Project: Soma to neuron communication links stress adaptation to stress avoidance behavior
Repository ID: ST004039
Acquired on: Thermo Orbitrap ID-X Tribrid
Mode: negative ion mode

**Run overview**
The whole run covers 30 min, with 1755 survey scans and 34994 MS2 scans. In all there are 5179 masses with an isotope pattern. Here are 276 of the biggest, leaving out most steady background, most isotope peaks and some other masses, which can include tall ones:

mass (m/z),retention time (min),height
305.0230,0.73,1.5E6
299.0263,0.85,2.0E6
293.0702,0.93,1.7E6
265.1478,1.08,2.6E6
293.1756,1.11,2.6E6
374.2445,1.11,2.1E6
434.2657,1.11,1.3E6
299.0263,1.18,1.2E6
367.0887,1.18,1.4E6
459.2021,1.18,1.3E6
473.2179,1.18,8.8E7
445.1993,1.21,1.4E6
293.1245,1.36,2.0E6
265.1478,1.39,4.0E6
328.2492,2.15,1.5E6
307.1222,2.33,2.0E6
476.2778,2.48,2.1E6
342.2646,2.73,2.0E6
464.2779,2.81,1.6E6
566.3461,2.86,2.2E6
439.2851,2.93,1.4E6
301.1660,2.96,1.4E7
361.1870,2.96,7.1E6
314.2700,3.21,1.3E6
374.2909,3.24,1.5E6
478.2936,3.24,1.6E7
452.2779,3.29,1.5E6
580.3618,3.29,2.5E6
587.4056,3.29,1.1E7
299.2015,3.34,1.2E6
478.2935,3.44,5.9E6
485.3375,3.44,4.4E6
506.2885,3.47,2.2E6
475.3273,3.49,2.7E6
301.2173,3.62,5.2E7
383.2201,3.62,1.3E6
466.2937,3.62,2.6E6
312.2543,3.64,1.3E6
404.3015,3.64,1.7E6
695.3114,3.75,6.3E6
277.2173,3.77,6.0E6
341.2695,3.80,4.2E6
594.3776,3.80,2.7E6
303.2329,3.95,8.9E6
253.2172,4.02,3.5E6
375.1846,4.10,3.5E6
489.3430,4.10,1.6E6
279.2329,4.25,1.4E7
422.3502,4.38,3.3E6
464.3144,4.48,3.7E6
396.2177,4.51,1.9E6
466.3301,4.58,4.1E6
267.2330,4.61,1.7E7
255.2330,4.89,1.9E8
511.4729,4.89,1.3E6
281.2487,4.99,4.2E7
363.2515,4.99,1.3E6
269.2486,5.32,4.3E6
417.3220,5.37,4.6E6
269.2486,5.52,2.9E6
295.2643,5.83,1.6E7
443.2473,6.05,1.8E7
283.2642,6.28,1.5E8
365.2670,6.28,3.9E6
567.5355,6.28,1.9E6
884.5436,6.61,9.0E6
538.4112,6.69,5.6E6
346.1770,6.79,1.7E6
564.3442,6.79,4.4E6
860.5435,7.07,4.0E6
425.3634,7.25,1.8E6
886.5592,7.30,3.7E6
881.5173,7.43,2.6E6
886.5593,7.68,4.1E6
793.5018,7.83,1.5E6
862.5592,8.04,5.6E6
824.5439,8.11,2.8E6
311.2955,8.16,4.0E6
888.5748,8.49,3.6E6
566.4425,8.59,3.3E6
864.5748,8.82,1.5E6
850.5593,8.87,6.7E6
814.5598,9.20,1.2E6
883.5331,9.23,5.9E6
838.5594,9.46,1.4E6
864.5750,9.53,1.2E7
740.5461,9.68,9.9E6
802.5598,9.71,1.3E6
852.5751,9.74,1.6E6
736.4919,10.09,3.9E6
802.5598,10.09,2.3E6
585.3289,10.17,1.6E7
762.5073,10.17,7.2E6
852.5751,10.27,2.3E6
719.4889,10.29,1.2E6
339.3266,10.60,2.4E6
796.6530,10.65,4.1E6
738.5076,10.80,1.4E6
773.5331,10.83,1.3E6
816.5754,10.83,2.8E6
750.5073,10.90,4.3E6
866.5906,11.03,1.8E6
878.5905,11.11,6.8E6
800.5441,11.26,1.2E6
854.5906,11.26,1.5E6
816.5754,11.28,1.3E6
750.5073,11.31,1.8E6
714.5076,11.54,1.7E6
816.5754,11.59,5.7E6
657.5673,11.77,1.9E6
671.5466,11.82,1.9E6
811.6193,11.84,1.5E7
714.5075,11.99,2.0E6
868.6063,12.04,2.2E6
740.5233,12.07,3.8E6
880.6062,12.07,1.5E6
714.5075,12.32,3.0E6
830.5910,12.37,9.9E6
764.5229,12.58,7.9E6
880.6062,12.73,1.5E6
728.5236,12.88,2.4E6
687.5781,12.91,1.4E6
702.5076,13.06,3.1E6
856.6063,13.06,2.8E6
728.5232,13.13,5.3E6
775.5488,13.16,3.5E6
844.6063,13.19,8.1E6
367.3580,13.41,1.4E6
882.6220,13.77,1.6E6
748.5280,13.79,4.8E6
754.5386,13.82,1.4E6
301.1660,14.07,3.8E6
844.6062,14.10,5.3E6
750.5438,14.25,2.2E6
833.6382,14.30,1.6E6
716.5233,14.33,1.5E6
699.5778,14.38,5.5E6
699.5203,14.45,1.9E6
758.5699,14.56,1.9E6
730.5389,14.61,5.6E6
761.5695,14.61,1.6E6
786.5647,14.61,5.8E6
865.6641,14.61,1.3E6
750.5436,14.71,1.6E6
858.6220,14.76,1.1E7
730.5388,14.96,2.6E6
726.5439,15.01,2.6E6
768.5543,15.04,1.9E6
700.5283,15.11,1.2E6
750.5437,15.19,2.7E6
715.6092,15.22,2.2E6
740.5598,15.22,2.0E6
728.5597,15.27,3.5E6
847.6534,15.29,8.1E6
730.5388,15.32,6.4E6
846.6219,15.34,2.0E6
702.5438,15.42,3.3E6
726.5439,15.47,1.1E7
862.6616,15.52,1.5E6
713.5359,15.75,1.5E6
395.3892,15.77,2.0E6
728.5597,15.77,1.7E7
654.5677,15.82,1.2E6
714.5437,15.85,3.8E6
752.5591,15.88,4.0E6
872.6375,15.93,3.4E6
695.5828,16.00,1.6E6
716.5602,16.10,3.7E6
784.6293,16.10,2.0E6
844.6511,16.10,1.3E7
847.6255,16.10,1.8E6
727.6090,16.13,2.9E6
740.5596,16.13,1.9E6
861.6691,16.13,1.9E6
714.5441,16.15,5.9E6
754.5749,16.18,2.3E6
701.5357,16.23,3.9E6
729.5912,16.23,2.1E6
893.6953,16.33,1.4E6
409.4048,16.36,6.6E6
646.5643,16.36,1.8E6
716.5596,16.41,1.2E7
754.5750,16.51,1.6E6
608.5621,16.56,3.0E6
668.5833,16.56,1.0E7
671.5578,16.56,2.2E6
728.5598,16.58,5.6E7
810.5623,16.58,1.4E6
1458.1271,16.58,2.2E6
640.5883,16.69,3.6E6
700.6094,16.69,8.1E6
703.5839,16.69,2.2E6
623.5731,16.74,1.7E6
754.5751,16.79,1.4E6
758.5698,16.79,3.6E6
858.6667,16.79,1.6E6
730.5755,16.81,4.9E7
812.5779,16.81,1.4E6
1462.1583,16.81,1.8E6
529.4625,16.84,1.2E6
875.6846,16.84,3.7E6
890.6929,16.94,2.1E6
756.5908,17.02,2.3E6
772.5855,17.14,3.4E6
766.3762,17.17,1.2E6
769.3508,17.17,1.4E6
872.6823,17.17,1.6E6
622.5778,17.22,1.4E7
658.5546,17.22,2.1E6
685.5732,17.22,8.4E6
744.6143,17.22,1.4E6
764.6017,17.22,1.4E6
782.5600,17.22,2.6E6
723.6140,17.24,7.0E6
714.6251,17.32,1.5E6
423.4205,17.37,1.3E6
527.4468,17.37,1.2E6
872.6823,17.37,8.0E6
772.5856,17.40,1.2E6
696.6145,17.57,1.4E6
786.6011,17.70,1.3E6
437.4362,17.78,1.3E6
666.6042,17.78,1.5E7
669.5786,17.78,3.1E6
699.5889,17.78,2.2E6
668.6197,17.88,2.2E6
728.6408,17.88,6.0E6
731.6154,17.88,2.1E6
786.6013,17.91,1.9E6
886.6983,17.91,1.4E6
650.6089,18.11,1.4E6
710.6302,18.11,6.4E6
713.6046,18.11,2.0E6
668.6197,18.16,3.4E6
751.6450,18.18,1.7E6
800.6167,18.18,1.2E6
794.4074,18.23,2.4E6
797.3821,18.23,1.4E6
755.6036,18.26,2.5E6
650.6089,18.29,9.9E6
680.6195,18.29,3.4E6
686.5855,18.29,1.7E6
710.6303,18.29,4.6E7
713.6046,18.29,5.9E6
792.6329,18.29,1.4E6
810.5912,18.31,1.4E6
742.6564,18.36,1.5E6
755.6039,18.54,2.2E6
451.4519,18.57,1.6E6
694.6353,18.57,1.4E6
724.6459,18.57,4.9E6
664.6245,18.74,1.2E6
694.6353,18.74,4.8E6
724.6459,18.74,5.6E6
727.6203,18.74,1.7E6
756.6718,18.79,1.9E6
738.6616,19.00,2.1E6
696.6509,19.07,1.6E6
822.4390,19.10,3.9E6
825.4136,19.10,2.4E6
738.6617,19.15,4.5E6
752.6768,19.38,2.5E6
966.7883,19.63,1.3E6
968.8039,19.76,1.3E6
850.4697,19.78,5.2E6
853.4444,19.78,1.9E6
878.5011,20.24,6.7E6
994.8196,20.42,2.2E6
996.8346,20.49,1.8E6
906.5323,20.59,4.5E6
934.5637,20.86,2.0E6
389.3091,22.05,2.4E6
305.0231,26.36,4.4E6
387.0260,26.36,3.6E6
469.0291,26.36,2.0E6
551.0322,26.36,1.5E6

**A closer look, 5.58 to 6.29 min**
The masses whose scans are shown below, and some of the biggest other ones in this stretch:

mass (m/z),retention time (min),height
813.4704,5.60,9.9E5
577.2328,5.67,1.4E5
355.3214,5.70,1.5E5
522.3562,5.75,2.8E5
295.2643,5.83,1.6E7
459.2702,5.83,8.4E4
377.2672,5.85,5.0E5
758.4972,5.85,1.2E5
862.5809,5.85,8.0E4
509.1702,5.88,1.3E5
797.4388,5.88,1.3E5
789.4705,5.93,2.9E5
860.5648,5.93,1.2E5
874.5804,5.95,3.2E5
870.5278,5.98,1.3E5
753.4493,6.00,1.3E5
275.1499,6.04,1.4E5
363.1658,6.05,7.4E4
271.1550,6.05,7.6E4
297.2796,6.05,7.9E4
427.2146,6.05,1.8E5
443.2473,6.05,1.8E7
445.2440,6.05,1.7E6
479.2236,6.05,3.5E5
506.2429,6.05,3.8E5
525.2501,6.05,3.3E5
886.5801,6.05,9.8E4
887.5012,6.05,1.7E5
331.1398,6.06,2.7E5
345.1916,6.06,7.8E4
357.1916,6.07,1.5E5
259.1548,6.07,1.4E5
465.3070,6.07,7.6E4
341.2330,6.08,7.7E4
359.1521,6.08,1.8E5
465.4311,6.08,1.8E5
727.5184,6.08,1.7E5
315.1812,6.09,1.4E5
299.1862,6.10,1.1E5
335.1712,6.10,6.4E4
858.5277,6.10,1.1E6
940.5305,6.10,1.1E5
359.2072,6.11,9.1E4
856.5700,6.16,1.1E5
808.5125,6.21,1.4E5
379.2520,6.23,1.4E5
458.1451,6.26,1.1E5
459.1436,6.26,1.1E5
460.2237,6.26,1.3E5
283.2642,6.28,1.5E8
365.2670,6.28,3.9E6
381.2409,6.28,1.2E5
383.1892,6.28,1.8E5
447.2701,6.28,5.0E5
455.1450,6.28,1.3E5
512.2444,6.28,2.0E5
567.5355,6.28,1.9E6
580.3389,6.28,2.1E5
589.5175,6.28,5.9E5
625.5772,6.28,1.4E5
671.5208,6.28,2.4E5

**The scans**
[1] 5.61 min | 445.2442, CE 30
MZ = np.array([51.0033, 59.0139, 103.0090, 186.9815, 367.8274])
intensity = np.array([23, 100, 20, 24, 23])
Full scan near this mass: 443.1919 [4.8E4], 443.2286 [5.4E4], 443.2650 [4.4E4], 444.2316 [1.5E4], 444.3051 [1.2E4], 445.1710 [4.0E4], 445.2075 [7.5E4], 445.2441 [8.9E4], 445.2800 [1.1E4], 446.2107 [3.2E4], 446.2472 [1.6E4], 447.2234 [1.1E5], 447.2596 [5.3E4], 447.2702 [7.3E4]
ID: Ion formula probably C22H37O9-. This scan alone may not settle the call. Confidence 0.86. The spectrum may be mixed.
Peak assignments: 59.0139 C2H3O2-

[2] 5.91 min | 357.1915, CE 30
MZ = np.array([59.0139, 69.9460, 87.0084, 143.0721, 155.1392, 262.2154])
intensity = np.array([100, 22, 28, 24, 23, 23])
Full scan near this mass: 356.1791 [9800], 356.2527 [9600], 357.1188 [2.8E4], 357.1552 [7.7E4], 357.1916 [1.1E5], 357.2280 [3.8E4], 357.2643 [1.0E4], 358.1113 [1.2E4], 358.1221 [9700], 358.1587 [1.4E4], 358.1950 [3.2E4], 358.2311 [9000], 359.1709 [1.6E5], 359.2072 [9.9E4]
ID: Ion formula C18H29O7-; adduct and structure open. Confidence 0.99.
Peak assignments: 59.0139 C2H3O2-; 87.0084 C3H3O3-; 143.0721 C7H11O3-

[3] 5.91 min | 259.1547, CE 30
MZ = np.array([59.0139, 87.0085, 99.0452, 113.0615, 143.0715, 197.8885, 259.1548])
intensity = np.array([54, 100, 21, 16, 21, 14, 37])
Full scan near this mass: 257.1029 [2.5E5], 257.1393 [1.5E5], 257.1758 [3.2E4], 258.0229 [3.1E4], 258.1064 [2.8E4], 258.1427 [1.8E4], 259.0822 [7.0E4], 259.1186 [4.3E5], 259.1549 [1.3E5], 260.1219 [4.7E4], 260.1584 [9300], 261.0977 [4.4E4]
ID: Ion formula C13H23O5-; adduct and structure open. Confidence 1.00.
Peak assignments: 59.0139 C2H3O2-; 87.0085 C3H3O3-; 99.0452 C5H7O2-; 113.0615 C6H9O2-; 143.0715 C7H11O3-; 259.1548 precursor

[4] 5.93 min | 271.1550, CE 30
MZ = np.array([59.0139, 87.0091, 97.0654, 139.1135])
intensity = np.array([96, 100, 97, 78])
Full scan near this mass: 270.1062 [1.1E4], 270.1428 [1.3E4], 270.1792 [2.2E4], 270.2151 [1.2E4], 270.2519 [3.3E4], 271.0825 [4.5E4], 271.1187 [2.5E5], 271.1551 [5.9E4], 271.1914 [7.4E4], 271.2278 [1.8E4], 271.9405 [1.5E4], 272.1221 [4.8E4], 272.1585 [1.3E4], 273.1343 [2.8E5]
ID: Ion formula C14H23O5-; adduct and structure open. Confidence 0.92.
Peak assignments: 59.0139 C2H3O2-; 87.0091 C3H3O3-; 97.0654 C6H9O-; 139.1135 C9H15O-

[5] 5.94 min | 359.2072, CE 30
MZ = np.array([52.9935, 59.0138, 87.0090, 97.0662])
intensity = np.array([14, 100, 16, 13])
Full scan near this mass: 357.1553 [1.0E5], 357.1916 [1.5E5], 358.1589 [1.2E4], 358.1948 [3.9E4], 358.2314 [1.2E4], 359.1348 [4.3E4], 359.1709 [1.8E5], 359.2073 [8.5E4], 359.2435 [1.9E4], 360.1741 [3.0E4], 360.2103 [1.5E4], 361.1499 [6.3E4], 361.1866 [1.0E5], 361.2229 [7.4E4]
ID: Ion formula C18H31O7-; adduct and structure open. Confidence 0.98.
Peak assignments: 59.0138 C2H3O2-; 87.0090 C3H3O3-; 97.0662 C6H9O-

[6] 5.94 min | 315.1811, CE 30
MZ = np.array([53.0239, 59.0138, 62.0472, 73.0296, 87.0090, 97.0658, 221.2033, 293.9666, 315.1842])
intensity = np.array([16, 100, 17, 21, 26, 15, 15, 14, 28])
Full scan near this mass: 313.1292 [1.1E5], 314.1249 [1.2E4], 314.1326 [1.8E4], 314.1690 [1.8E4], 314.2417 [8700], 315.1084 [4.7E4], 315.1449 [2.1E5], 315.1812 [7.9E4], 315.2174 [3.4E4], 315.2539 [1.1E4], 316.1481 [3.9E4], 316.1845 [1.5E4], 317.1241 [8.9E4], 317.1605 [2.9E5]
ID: Ion formula C16H27O6-; adduct and structure open. Confidence 0.99.
Peak assignments: 59.0138 C2H3O2-; 73.0296 C3H5O2-; 87.0090 C3H3O3-; 97.0658 C6H9O-; 315.1842 precursor

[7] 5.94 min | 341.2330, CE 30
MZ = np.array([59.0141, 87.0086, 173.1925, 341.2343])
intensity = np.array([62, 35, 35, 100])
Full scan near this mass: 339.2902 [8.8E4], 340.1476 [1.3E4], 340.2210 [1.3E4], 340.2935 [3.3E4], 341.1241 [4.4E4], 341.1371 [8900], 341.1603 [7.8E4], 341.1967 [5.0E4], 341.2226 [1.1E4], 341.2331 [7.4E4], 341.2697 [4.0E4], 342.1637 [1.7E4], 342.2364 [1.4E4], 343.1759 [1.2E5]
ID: Ion formula C19H33O5-; adduct and structure open. Confidence 0.98.
Peak assignments: 59.0141 C2H3O2-; 87.0086 C3H3O3-; 341.2343 precursor

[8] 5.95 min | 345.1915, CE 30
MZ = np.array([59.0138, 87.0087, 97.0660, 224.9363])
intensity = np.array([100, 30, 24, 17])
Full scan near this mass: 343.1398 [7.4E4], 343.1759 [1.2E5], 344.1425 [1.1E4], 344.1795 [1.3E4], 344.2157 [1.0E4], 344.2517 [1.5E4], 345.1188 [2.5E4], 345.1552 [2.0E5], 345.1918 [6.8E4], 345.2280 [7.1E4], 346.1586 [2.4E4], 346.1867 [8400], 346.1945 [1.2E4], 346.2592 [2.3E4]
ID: Ion formula C17H29O7-; adduct and structure open. Confidence 0.98.
Peak assignments: 59.0138 C2H3O2-; 87.0087 C3H3O3-; 97.0660 C6H9O-

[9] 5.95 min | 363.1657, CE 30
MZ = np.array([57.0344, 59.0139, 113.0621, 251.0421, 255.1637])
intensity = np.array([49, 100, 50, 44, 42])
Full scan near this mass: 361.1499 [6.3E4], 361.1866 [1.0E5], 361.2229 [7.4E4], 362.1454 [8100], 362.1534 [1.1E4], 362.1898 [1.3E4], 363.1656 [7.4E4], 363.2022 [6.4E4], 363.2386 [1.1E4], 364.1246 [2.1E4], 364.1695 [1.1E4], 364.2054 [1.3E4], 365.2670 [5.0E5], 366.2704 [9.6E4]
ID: Ion formula C16H27O9-; adduct and structure open. Confidence 0.91.
Peak assignments: 57.0344 C3H5O-; 59.0139 C2H3O2-

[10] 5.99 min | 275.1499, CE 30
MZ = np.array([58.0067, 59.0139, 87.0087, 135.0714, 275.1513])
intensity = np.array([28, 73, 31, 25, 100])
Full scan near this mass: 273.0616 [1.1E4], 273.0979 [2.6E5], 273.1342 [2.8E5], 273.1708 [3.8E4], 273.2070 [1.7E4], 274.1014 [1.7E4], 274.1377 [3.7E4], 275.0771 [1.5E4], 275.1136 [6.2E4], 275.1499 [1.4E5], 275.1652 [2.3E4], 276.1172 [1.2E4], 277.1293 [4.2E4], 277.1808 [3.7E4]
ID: Ion formula C13H23O6-; adduct and structure open. Confidence 0.92.
Peak assignments: 59.0139 C2H3O2-; 87.0087 C3H3O3-; 275.1513 precursor

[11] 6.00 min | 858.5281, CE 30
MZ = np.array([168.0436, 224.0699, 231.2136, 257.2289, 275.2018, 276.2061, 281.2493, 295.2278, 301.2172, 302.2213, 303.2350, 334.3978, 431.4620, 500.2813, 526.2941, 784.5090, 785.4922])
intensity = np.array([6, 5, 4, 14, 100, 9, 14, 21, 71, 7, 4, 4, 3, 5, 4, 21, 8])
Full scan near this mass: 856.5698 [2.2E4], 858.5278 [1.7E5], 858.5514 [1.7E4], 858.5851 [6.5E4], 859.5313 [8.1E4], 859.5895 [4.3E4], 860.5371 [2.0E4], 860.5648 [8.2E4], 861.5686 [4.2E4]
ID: Lipid PC 38:9 (C46H74NO8P, [M+CH3COO]-); chains and positions are not fixed. Confidence 0.95.
Peak assignments: 168.0436 C4H11NO4P-; 224.0699 C7H15NO5P-; 275.2018 C18H27O2-; 281.2493 C18H33O2-; 295.2278 C18H31O3-; 301.2172 C20H29O2-; 526.2941 C27H45NO7P-

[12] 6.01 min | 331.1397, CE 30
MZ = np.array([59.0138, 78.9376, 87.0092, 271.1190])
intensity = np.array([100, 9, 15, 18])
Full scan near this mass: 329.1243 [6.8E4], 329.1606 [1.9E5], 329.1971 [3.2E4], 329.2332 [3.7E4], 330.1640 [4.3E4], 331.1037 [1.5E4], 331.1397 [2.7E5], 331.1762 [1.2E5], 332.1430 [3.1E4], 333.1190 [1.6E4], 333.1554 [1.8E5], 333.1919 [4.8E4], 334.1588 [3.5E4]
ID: Ion formula C15H23O8-; adduct and structure open. Confidence 0.99.
Peak assignments: 59.0138 C2H3O2-; 87.0092 C3H3O3-; 271.1190 C13H19O6- loss of C2H4O2

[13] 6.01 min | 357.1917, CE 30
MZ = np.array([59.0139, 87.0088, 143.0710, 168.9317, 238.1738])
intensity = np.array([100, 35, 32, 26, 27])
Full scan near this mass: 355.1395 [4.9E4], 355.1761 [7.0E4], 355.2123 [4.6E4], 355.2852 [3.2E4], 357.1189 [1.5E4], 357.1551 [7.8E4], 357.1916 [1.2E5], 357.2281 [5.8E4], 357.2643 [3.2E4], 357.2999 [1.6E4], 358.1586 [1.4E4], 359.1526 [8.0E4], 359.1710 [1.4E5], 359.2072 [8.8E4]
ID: Ion formula C18H29O7-; adduct and structure open. Confidence 0.92.
Peak assignments: 59.0139 C2H3O2-; 87.0088 C3H3O3-; 143.0710 C7H11O3-

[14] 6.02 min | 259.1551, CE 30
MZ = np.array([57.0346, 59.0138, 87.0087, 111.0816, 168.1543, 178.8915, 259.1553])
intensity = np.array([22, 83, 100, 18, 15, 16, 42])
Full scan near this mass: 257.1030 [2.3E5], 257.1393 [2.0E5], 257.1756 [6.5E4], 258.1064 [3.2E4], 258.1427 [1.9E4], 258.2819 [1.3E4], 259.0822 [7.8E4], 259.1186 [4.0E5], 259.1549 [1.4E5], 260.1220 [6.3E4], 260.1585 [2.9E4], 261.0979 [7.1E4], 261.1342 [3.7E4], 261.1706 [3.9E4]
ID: Ion formula C13H23O5-; adduct and structure open. Confidence 1.00.
Peak assignments: 57.0346 C3H5O-; 59.0138 C2H3O2-; 87.0087 C3H3O3-; 111.0816 C7H11O-; 259.1553 precursor

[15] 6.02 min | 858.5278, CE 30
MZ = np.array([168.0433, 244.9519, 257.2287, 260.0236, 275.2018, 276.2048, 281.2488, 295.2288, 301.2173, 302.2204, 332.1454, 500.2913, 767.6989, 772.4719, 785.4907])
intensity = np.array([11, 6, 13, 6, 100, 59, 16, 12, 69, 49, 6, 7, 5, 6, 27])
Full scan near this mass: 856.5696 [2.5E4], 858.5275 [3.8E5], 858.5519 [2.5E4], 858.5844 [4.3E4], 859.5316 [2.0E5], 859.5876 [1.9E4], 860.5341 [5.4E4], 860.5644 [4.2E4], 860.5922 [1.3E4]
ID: Ion formula C48H77NO10P-; adduct and structure open. Confidence 0.93. Class: Glycerophospholipids.
Peak assignments: 168.0433 C4H11NO4P-; 275.2018 C18H27O2-; 281.2488 C18H33O2-; 295.2288 C18H31O3-; 301.2173 C20H29O2-; 332.1454 C25H18N-; 772.4719 C47H67NO6P-

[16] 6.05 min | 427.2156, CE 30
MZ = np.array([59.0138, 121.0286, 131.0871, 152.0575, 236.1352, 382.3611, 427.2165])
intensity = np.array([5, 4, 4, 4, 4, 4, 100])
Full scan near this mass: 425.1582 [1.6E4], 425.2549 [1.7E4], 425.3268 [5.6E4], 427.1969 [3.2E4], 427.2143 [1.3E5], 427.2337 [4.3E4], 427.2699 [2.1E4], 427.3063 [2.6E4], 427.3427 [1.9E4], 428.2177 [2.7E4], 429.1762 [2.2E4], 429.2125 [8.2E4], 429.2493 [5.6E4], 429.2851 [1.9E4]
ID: Tentatively Lobuprofen, CC(C)Cc1ccc(C(C)C(=O)OCCN2CCN(c3cccc(Cl)c3)CC2)cc1 or a related isomer (C25H33ClN2O2, [M-H]-). Confidence 0.52. The spectrum may be mixed.
Peak assignments: 59.0138 C2H3O2-; 121.0286 C7H5O2-; 131.0871 C10H11-; 427.2165 precursor
Chance of each structure for C25H33ClN2O2 [M-H]-: 0.44 Lobuprofen, CC(C)Cc1ccc(C(C)C(=O)OCCN2CCN(c3cccc(Cl)c3)CC2)cc1; 0.56 not listed

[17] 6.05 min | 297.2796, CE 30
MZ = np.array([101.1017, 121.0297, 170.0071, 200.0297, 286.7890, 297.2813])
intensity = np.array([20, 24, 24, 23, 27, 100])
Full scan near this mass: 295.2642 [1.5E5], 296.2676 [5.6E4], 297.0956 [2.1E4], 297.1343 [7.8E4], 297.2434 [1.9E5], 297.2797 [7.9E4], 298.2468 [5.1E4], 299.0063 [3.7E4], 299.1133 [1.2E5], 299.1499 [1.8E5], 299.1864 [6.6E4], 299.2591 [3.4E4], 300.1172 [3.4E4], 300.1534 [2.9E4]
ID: Ion formula probably C19H37O2-. This scan alone may not settle the call. The spectrum may be mixed.

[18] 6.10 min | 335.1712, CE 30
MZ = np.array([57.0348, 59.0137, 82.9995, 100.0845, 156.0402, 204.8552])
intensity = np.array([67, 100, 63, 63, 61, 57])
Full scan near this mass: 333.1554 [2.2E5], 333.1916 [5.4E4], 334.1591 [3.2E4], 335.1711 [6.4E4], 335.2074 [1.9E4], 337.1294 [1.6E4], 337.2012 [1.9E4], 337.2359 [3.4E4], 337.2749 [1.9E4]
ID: Ion formula probably C15H27O8-. Another ion of the same compound would help confirm this. Confidence 0.83.
Peak assignments: 57.0348 C3H5O-; 59.0137 C2H3O2-

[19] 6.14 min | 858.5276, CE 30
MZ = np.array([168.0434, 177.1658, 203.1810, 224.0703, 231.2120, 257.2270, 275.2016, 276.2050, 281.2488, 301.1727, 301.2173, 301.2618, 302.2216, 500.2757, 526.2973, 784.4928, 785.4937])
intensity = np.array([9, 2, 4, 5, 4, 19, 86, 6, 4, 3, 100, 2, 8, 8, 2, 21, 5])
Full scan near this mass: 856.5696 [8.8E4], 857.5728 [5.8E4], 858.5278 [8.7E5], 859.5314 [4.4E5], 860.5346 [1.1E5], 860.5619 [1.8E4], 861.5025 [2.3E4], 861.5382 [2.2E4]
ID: phosphatidylcholine; PC 18:4_20:5; C46H74NO8P; [M+CH3COO]-.
Peak assignments: 168.0434 C4H11NO4P-; 203.1810 C15H23-; 224.0703 C7H15NO5P-; 257.2270 C19H29-; 275.2016 C18H27O2-; 281.2488 C18H33O2-; 301.2173 C20H29O2-; 784.4928 C45H71NO8P- loss of C3H6O2

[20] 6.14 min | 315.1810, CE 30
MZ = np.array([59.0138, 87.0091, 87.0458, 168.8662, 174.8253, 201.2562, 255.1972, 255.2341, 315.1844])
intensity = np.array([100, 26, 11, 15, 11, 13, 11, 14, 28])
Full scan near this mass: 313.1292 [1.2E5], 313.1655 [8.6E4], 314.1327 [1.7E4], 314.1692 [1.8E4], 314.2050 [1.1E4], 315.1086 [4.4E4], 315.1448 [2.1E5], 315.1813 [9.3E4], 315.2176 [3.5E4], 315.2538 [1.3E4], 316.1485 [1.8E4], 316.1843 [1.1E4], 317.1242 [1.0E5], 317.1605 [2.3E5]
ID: Ion formula C16H27O6-; adduct and structure open. Confidence 0.99.
Peak assignments: 59.0138 C2H3O2-; 87.0091 C3H3O3-; 87.0458 C4H7O2-; 315.1844 precursor

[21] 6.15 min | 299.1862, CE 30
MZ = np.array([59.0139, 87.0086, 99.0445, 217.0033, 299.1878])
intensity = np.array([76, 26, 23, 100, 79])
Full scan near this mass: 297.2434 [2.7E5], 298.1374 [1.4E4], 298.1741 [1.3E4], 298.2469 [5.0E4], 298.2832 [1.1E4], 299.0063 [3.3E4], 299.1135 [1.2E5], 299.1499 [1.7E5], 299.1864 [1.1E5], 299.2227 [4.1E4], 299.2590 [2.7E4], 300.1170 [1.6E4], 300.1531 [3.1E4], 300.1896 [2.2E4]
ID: Ion formula probably C16H27O5-. Confidence 0.85. The spectrum may be mixed.
Peak assignments: 59.0139 C2H3O2-; 87.0086 C3H3O3-; 99.0445 C5H7O2-; 299.1878 precursor

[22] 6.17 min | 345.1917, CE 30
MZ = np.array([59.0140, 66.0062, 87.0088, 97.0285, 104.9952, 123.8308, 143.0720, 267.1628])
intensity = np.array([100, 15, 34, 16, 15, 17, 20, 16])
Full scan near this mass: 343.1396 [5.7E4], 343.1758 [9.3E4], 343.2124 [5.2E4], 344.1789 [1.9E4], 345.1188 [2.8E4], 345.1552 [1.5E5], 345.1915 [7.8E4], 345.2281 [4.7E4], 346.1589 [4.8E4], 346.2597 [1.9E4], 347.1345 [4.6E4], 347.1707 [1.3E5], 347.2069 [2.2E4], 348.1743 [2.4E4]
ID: Ion formula probably C17H29O7-. Confidence 0.64. The spectrum may be mixed.
Peak assignments: 59.0140 C2H3O2-; 87.0088 C3H3O3-; 143.0720 C7H11O3-

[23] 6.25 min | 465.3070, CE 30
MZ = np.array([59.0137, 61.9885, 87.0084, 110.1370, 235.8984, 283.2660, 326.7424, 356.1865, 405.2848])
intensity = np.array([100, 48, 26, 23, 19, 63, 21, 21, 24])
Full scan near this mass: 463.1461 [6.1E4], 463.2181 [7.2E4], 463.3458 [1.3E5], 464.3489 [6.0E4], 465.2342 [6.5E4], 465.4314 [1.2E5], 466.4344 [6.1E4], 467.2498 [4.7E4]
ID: No annotation.

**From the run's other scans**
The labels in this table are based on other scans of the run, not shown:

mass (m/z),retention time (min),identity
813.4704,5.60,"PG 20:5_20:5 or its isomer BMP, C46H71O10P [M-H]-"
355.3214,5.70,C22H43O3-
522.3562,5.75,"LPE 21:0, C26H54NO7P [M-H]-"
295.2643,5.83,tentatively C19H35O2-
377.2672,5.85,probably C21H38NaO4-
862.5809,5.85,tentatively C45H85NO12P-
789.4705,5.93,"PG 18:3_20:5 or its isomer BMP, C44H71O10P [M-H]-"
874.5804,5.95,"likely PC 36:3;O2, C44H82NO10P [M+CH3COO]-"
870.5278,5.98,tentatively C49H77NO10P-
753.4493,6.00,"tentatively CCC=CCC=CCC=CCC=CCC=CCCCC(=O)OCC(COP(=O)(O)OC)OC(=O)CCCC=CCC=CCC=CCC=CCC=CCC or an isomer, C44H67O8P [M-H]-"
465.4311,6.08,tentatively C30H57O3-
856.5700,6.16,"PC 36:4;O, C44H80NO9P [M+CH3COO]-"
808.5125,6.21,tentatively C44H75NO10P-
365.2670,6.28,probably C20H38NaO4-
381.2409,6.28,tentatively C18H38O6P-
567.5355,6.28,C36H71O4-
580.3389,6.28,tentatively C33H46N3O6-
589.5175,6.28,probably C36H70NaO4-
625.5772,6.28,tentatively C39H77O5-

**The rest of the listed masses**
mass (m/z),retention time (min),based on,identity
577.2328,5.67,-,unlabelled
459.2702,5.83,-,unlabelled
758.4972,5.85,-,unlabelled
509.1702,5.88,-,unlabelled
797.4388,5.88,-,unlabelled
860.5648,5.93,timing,probably [M+HCOO]- of the molecule that gives 874.5804 (likely PC 36:3;O2)
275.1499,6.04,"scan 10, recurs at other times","C13H23O6- (perhaps background, or a peak's tail)"
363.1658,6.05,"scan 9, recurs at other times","C16H27O9- (perhaps background, or a peak's tail)"
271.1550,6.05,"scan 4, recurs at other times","C14H23O5- (perhaps background, or a peak's tail)"
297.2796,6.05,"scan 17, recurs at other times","tentatively C19H37O2- (the spectrum may be mixed) (perhaps background, or a peak's tail)"
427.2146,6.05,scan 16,"tentatively Lobuprofen or an isomer, C25H33ClN2O2 [M-H]- (the spectrum may be mixed)"
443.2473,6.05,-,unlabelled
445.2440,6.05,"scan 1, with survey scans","probably an isotope peak of 443.2473, and not the ion that its scan alone suggests"
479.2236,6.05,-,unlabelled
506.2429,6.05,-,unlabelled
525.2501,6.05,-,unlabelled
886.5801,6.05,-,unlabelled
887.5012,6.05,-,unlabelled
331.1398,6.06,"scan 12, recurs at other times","C15H23O8- (perhaps background, or a peak's tail)"
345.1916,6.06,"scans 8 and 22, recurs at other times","C17H29O7- (perhaps background, or a peak's tail)"
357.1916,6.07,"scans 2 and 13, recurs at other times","C18H29O7- (perhaps background, or a peak's tail)"
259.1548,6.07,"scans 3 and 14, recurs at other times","C13H23O5- (perhaps background, or a peak's tail)"
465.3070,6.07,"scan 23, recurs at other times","unlabelled (perhaps background, or a peak's tail)"
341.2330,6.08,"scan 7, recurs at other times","C19H33O5- (perhaps background, or a peak's tail)"
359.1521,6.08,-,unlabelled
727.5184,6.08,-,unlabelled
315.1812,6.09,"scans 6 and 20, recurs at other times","C16H27O6- (perhaps background, or a peak's tail)"
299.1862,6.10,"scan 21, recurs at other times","tentatively C16H27O5- (the spectrum may be mixed) (perhaps background, or a peak's tail)"
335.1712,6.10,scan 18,tentatively C15H27O8-
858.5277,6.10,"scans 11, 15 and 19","PC 38:9, C46H74NO8P [M+CH3COO]-"
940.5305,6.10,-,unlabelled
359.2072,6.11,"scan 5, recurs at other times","C18H31O7- (perhaps background, or a peak's tail)"
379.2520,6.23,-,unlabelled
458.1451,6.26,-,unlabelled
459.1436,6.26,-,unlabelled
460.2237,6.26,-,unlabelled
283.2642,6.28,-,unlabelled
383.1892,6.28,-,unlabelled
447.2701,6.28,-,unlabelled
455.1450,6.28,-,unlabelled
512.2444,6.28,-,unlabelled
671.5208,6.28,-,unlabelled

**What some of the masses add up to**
- At 5.95 min, 2 masses probably come from one molecule, likely PC 36:3;O2 (C44H82NO10P): 874.5804 [M+CH3COO]- and 860.5648 [M+HCOO]-.